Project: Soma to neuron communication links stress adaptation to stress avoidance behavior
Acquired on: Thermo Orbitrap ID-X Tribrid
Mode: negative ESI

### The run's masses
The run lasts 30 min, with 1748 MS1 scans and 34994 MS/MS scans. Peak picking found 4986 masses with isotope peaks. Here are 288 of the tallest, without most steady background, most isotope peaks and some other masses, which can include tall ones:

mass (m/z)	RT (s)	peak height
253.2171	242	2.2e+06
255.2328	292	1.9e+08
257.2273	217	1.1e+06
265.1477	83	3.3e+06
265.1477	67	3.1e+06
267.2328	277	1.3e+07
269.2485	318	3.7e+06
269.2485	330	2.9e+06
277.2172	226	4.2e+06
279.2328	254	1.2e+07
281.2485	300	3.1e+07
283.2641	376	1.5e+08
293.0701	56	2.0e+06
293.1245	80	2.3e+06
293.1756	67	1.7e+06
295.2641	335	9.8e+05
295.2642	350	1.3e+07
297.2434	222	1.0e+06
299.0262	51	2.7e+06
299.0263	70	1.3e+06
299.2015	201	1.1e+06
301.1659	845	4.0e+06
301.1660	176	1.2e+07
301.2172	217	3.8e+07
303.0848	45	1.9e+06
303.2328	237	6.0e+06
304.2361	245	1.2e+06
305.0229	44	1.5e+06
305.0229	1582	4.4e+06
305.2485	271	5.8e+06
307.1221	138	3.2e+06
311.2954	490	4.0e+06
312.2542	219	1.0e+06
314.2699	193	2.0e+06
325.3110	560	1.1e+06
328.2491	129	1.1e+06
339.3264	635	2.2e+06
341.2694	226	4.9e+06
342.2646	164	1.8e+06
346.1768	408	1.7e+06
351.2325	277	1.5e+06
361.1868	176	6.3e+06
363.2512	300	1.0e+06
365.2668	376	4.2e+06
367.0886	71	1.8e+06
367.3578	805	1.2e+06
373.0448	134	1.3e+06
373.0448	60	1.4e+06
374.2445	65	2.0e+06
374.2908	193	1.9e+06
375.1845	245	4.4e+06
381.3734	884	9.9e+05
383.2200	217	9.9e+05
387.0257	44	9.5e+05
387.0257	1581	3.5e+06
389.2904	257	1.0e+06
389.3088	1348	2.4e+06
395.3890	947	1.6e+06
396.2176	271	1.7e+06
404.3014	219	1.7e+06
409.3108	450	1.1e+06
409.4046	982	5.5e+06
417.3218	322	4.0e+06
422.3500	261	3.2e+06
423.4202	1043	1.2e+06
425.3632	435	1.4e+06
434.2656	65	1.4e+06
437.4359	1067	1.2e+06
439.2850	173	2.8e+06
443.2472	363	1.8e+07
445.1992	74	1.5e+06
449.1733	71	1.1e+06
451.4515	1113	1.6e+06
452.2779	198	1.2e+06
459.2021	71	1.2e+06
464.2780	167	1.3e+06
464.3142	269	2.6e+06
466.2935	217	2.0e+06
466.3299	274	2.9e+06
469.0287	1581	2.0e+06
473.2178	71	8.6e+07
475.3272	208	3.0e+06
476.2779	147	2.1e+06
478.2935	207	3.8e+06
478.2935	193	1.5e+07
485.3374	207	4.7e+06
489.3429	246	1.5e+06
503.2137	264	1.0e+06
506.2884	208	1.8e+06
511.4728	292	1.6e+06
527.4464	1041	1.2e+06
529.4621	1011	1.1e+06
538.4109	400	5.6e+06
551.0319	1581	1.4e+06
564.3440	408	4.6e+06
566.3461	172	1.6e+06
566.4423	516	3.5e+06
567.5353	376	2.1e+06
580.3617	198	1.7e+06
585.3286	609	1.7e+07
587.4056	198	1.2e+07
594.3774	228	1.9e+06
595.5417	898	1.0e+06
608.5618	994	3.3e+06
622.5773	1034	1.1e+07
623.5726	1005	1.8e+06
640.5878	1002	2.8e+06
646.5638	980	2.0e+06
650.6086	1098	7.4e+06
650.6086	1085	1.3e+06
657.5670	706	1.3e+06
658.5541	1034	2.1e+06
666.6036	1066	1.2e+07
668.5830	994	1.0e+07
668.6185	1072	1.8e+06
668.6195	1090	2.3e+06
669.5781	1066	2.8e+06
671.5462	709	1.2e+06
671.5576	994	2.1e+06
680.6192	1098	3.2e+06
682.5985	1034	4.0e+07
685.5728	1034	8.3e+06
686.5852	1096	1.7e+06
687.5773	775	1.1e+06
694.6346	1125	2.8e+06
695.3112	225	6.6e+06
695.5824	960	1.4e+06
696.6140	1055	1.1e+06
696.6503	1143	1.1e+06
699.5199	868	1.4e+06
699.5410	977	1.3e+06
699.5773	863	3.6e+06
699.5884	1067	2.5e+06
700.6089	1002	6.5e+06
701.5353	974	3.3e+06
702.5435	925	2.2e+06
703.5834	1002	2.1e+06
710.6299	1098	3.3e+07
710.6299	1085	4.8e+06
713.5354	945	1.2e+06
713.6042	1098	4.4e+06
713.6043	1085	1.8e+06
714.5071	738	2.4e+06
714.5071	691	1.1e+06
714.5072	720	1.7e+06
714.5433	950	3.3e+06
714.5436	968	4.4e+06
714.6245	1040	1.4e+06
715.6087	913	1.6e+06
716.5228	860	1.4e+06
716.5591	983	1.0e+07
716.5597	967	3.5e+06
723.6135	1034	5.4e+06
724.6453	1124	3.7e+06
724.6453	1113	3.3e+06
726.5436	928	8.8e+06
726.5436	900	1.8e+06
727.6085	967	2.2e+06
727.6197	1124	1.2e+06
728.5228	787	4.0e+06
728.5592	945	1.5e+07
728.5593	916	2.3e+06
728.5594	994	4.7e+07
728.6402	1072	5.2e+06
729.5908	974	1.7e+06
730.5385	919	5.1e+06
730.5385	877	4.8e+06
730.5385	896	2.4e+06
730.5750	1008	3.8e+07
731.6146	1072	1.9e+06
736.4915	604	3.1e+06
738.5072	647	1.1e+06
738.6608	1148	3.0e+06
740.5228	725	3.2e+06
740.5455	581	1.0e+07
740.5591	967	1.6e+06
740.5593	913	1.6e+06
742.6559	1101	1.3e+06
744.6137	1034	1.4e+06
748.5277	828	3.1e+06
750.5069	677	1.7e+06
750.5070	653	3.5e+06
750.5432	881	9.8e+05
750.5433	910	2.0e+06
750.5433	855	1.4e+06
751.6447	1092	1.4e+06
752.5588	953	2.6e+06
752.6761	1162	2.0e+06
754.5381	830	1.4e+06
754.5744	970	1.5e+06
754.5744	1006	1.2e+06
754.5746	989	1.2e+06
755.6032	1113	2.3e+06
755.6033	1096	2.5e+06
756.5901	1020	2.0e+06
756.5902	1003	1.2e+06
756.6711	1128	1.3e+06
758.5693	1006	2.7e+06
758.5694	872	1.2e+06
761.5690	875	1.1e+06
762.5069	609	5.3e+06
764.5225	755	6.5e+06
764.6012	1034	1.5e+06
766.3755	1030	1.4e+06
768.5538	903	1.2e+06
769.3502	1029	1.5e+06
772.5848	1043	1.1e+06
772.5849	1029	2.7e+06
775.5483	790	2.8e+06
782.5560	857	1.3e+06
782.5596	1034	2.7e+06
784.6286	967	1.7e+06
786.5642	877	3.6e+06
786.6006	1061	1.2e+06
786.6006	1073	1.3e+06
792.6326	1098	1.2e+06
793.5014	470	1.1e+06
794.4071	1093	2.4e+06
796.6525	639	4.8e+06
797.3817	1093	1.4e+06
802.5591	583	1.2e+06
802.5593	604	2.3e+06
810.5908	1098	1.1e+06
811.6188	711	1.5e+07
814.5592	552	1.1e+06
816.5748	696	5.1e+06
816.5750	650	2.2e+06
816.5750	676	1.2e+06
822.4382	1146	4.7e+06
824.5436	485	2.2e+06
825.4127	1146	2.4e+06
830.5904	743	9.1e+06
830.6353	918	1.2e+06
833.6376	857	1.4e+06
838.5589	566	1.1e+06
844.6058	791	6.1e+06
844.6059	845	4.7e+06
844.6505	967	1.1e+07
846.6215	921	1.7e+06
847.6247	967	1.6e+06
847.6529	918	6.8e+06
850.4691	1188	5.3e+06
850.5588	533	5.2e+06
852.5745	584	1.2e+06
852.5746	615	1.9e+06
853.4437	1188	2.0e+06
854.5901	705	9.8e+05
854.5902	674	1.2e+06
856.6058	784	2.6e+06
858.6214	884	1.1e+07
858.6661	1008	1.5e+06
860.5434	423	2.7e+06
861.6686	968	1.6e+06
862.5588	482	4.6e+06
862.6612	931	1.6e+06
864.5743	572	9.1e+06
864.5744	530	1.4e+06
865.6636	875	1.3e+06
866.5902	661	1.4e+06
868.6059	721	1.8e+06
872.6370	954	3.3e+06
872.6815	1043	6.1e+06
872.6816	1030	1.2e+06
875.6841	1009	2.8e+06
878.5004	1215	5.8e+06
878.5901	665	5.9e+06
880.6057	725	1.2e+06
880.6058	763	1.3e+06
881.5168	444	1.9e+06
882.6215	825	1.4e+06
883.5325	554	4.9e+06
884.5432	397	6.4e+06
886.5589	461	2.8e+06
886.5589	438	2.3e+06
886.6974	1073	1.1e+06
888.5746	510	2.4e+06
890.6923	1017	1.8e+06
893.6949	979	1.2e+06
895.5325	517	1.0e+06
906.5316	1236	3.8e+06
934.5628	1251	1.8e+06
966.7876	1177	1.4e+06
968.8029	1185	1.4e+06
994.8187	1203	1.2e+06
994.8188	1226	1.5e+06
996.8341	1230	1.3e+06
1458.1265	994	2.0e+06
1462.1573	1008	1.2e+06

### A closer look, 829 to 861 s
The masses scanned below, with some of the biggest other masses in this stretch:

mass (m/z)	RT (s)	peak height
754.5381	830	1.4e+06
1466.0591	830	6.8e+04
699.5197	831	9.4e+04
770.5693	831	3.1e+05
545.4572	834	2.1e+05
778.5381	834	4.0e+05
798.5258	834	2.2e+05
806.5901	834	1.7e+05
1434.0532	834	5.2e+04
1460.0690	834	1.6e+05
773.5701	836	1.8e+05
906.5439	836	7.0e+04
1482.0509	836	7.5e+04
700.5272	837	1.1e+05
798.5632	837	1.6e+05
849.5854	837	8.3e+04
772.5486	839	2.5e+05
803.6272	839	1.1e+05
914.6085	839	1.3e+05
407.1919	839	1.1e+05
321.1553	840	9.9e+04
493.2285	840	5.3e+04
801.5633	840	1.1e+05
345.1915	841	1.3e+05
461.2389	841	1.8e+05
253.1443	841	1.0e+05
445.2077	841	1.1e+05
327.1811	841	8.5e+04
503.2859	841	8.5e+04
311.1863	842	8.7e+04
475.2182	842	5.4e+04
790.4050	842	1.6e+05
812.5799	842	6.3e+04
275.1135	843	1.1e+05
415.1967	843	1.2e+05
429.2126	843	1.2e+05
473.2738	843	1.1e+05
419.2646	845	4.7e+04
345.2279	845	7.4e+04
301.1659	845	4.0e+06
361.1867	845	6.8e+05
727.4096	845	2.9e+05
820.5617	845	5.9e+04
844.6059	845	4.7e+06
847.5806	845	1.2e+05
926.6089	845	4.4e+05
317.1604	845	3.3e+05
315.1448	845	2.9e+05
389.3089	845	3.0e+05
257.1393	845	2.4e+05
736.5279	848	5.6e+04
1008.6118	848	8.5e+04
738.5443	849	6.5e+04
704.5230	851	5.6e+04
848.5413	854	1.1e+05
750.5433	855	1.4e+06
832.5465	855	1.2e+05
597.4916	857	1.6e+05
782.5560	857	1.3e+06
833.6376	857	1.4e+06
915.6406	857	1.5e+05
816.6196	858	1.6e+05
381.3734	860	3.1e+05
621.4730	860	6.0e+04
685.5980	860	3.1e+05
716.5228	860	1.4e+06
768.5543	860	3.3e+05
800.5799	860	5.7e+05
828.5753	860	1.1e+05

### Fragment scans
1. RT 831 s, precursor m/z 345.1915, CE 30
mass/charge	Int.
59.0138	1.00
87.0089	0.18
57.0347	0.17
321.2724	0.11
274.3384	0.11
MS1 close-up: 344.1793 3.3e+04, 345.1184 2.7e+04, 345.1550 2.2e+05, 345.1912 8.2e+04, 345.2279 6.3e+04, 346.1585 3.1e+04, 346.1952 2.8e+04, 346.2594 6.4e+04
Tentative composition C17H29O7-. The spectrum may be mixed.
Assigned peaks:
  87.0089 C3H3O3-
  59.0138 C2H3O2-
  57.0347 C3H5O-

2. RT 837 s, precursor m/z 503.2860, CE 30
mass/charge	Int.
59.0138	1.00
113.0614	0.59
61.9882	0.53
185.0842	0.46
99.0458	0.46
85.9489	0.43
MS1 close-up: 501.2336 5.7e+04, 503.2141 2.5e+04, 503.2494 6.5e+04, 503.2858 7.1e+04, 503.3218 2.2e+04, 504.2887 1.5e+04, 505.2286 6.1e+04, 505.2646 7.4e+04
Tentative composition C25H43O10-. Another ion of the same compound would help confirm this. The spectrum may be mixed.
Assigned peaks:
  113.0614 C6H9O2-
  99.0458 C5H7O2-
  59.0138 C2H3O2-

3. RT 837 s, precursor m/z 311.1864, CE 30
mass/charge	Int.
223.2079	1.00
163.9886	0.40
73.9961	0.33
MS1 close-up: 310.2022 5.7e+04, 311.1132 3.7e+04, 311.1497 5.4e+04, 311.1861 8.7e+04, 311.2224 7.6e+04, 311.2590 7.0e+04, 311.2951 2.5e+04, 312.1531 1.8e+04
The ion is C17H27O5-. A better scan would help confirm this. The spectrum may be mixed.

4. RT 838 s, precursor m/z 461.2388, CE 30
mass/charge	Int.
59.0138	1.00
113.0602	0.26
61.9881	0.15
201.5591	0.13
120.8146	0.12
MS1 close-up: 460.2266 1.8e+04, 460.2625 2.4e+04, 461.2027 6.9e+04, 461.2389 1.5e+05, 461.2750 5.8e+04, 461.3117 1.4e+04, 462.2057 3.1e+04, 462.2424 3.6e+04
Tentative composition C22H37O10-.
Assigned peaks:
  113.0602 C6H9O2-
  59.0138 C2H3O2-

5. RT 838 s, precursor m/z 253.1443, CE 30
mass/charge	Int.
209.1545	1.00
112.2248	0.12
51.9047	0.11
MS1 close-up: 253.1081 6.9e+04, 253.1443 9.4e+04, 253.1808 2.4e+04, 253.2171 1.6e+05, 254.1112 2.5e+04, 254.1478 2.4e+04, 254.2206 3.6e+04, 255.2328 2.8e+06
Likely formula C14H22O4 ([M-H]-, ion C14H21O4-). The spectrum may be mixed.
Assigned peaks:
  209.1545 C13H21O2-

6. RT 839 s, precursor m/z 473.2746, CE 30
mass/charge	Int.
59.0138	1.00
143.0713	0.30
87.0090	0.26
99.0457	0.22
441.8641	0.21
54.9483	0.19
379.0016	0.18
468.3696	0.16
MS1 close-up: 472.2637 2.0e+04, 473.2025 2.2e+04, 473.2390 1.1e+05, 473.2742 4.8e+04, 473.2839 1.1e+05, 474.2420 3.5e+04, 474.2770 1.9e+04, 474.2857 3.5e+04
Formula candidates: C24H41O9- 0.78. Under C24H41O9-: peaks explained: 143.0713 C7H11O3-, 99.0457 C5H7O2-, 87.0090 C3H3O3-, 59.0138 C2H3O2-. The spectrum may be mixed.

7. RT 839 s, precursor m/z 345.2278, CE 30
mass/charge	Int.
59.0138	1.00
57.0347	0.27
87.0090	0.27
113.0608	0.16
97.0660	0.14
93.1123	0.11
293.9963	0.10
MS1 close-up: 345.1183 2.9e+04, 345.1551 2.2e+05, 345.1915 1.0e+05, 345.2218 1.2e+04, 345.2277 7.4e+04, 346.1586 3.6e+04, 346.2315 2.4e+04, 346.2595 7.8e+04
Tentative composition C18H33O6-. The spectrum may be mixed.
Assigned peaks:
  113.0608 C6H9O2-
  97.0660 C6H9O-
  87.0090 C3H3O3-
  59.0138 C2H3O2-
  57.0347 C3H5O-

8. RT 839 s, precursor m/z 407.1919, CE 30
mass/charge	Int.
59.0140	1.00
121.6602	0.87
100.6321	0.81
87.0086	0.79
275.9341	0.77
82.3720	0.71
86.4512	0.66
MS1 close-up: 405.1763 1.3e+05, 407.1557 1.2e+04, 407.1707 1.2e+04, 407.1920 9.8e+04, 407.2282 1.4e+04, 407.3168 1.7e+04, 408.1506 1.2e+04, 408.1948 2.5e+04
Tentative composition C18H31O10-. Some main peaks are unassigned, so the spectrum may be mixed.

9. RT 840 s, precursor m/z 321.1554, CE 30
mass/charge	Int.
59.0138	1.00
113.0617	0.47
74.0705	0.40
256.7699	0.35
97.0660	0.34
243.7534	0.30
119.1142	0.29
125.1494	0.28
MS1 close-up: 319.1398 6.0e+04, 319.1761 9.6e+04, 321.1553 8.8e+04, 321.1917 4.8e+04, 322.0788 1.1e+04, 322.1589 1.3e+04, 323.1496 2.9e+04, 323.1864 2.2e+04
Tentative composition C14H25O8-.
Assigned peaks:
  113.0617 C6H9O2-
  97.0660 C6H9O-
  59.0138 C2H3O2-

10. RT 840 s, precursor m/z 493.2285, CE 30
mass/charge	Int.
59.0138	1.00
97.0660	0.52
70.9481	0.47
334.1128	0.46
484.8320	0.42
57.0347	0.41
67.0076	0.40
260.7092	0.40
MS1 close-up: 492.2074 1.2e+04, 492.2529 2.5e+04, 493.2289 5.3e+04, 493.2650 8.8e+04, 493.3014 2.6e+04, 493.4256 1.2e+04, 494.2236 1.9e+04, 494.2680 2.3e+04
The ion is C22H37O12-. Another ion of the same compound would help confirm this. The spectrum may be mixed.

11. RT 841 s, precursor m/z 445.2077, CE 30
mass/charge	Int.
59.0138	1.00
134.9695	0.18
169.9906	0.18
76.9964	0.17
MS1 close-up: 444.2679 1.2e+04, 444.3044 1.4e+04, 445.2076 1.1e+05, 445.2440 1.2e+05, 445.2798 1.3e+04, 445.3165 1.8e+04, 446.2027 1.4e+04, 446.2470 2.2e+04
Tentative composition C21H33O10-. A better scan would help confirm this. The spectrum may be mixed.
Assigned peaks:
  59.0138 C2H3O2-

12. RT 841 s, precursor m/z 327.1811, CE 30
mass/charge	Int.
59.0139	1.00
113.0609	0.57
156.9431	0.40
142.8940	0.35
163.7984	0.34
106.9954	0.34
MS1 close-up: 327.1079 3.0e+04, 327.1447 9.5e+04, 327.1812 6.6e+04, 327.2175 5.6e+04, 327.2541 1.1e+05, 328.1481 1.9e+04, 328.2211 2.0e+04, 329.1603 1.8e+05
Tentative composition C17H27O6-. The spectrum may be mixed.
Assigned peaks:
  113.0609 C6H9O2-
  59.0139 C2H3O2-

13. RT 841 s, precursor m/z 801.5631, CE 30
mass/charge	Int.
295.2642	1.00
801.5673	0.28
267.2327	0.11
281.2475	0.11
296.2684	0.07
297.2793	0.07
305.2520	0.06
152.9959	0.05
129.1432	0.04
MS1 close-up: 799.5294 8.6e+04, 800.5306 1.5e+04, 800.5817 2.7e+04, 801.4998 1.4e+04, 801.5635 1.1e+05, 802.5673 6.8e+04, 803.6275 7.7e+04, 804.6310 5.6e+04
Fragments are those of a phosphatidylglycerol (or its isomer BMP). Mass fits PG 19:1_19:1, C44H83O10P, as [M-H]-.
Assigned peaks:
  801.5673 C44H82O10P- precursor
  297.2793 C19H37O2-
  295.2642 C19H35O2-
  267.2327 C17H31O2-
  152.9959 C3H6O5P-

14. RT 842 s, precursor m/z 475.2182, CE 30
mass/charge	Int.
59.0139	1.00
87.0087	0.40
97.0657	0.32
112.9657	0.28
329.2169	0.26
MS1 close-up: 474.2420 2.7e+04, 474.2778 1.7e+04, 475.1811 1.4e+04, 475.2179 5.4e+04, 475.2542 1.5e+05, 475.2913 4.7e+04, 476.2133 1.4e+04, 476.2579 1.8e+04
Tentative composition C22H35O11-. Another ion of the same compound would help confirm this. The spectrum may be mixed.
Assigned peaks:
  97.0657 C6H9O-
  87.0087 C3H3O3-
  59.0139 C2H3O2-

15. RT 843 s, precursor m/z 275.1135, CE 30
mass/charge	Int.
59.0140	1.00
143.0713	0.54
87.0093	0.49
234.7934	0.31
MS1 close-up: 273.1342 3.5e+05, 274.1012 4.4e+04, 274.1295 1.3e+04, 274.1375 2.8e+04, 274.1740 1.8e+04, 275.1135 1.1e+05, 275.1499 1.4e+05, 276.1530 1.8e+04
Tentative composition C12H19O7-. The spectrum may be mixed.
Assigned peaks:
  143.0713 C7H11O3-
  87.0093 C3H3O3-
  59.0140 C2H3O2-

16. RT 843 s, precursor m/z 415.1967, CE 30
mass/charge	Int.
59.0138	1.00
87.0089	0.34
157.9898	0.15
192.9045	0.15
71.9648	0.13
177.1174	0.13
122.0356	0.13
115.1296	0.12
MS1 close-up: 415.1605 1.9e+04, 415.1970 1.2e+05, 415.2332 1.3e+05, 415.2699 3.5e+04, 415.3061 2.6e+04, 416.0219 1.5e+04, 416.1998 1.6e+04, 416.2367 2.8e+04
Tentative composition C20H31O9-. A better scan would help confirm this. The spectrum may be mixed.
Assigned peaks:
  87.0089 C3H3O3-
  59.0138 C2H3O2-

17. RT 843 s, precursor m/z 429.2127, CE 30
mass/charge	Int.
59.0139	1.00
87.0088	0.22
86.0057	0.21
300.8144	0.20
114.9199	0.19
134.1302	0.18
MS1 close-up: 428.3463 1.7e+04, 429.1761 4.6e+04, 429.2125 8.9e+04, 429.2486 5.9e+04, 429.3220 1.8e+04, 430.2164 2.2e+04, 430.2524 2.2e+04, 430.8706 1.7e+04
Tentative composition C21H33O9-. A better scan would help confirm this. The spectrum may be mixed.
Assigned peaks:
  87.0088 C3H3O3-
  59.0139 C2H3O2-

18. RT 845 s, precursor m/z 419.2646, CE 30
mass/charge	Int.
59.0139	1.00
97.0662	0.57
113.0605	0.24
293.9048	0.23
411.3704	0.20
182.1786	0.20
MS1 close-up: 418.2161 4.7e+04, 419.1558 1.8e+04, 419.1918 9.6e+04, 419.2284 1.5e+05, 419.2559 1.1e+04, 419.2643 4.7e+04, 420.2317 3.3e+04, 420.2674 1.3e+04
Unknown. The spectrum may be mixed.

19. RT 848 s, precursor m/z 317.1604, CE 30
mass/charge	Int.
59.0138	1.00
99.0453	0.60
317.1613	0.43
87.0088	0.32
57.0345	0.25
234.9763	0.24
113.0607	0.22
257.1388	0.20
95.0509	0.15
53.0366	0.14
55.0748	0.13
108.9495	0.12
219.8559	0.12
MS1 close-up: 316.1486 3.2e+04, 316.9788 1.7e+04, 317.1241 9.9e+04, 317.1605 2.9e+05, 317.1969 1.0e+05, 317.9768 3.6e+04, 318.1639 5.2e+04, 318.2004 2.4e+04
Tentative composition C15H25O7-.
Assigned peaks:
  317.1613 C15H25O7- precursor
  257.1388 C13H21O5-
  113.0607 C6H9O2-
  99.0453 C5H7O2-
  95.0509 C6H7O-
  87.0088 C3H3O3-
  59.0138 C2H3O2-
  57.0345 C3H5O-

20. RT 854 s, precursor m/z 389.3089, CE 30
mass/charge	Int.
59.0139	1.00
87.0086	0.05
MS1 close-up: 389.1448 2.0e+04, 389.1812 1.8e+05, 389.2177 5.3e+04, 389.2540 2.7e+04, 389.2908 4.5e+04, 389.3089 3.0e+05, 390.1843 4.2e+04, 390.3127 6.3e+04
Formula candidates: C22H45O3S- 0.81. The first would be C22H46O3S as [M-H]-. Under C22H45O3S-: fragments: 87.0086 C3H3O3-, 59.0139 C2H3O2-. The spectrum may be mixed.

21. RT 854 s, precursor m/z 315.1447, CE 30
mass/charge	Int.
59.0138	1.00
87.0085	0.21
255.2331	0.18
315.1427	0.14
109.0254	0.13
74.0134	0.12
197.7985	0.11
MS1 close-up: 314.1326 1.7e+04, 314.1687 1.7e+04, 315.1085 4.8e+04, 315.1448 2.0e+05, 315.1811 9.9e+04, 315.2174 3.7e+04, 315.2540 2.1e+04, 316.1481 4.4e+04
Tentative composition C15H23O7-. A better scan would help confirm this. The spectrum may be mixed.
Assigned peaks:
  315.1427 C15H23O7- precursor
  87.0085 C3H3O3-
  59.0138 C2H3O2-

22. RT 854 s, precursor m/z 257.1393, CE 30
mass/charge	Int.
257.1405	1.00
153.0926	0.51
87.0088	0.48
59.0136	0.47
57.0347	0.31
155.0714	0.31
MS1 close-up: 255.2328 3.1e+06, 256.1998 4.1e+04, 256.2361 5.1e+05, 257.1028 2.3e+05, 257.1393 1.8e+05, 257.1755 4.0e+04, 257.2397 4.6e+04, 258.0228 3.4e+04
Likely formula C13H22O5 ([M-H]-, ion C13H21O5-). The spectrum may be mixed.
Assigned peaks:
  257.1405 C13H21O5- precursor
  155.0714 C8H11O3-
  153.0926 C9H13O2-
  87.0088 C3H3O3-
  59.0136 C2H3O2-
  57.0347 C3H5O-

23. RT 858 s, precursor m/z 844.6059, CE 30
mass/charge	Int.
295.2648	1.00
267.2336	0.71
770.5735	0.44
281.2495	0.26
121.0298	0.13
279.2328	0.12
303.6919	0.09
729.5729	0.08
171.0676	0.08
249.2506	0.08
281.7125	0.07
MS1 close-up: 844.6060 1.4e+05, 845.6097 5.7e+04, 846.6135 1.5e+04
Fragments are those of a phosphatidylcholine. Mass fits PC 36:2, C44H84NO8P, as [M+CH3COO]-.
Assigned peaks:
  295.2648 C19H35O2-
  281.2495 C18H33O2-
  279.2328 C18H31O2-
  267.2336 C17H31O2-
  121.0298 C7H5O2-

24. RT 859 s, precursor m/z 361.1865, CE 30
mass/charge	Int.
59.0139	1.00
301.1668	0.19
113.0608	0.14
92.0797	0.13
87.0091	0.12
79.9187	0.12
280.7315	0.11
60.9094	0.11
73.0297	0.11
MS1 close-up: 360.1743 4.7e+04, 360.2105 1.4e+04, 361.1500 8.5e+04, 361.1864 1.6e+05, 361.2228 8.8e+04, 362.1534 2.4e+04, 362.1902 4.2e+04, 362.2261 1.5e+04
The ion is C17H29O8-.
Assigned peaks:
  113.0608 C6H9O2-
  87.0091 C3H3O3-
  73.0297 C3H5O2-
  59.0139 C2H3O2-

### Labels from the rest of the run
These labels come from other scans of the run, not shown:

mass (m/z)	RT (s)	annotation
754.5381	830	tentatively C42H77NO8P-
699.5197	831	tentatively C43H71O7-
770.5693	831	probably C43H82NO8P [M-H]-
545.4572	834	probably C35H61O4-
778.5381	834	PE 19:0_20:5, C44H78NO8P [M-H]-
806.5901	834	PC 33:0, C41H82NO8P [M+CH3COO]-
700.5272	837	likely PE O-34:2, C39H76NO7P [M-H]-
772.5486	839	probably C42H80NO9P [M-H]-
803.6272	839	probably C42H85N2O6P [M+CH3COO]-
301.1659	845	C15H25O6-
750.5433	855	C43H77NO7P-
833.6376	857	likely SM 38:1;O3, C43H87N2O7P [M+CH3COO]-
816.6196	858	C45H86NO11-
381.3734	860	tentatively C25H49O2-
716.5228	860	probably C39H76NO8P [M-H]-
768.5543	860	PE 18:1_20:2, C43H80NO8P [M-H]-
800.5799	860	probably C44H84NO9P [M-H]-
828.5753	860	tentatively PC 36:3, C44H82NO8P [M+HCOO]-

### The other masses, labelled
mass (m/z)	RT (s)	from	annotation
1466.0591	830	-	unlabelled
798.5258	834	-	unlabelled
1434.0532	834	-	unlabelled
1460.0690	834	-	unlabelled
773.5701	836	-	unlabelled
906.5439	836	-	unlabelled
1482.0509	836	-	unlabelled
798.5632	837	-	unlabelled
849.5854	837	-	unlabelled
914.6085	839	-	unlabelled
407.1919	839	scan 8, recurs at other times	tentatively C18H31O10- (the spectrum may be mixed) (perhaps background, or a peak's tail)
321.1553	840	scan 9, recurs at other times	tentatively C14H25O8- (perhaps background, or a peak's tail)
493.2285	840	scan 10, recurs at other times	probably C22H37O12- (the spectrum may be mixed) (perhaps background, or a peak's tail)
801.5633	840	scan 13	PG 19:1_19:1 or its isomer BMP, C44H83O10P [M-H]-
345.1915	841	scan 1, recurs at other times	tentatively C17H29O7- (the spectrum may be mixed) (perhaps background, or a peak's tail)
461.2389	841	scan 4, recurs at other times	tentatively C22H37O10- (perhaps background, or a peak's tail)
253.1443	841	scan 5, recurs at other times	probably C14H22O4 [M-H]- (the spectrum may be mixed) (perhaps background, or a peak's tail)
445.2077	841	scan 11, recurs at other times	tentatively C21H33O10- (the spectrum may be mixed) (perhaps background, or a peak's tail)
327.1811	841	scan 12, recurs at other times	tentatively C17H27O6- (the spectrum may be mixed) (perhaps background, or a peak's tail)
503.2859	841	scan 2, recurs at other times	tentatively C25H43O10- (the spectrum may be mixed) (perhaps background, or a peak's tail)
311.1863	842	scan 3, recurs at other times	probably C17H27O5- (the spectrum may be mixed) (perhaps background, or a peak's tail)
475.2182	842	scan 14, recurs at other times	tentatively C22H35O11- (the spectrum may be mixed) (perhaps background, or a peak's tail)
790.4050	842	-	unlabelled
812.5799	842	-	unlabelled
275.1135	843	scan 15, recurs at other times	tentatively C12H19O7- (the spectrum may be mixed) (perhaps background, or a peak's tail)
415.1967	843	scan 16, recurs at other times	tentatively C20H31O9- (the spectrum may be mixed) (perhaps background, or a peak's tail)
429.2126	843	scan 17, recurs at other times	tentatively C21H33O9- (the spectrum may be mixed) (perhaps background, or a peak's tail)
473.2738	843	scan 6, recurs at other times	unlabelled (perhaps background, or a peak's tail)
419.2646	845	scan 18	unlabelled
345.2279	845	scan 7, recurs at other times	tentatively C18H33O6- (the spectrum may be mixed) (perhaps background, or a peak's tail)
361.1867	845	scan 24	C17H29O8-
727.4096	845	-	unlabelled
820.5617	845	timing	probably [M+Cl]- of the molecule that gives 844.6059 (PC 36:2)
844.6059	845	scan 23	PC 36:2, C44H84NO8P [M+CH3COO]-
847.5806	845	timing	probably [M+NO3]- of the molecule that gives 844.6059 (PC 36:2)
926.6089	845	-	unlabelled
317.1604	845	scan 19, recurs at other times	tentatively C15H25O7- (perhaps background, or a peak's tail)
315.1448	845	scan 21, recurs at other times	tentatively C15H23O7- (the spectrum may be mixed) (perhaps background, or a peak's tail)
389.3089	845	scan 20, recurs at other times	unlabelled (perhaps background, or a peak's tail)
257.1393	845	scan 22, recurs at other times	probably C13H22O5 [M-H]- (the spectrum may be mixed) (perhaps background, or a peak's tail)
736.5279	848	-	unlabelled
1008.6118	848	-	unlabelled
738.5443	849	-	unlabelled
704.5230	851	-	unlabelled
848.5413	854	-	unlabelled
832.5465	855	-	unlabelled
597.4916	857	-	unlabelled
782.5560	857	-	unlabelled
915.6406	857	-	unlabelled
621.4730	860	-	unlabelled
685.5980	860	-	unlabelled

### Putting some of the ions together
- At 845 s, 3 masses probably come from one molecule, PC 36:2 (C44H84NO8P): 844.6059 [M+CH3COO]-, 820.5617 [M+Cl]- and 847.5806 [M+NO3]-.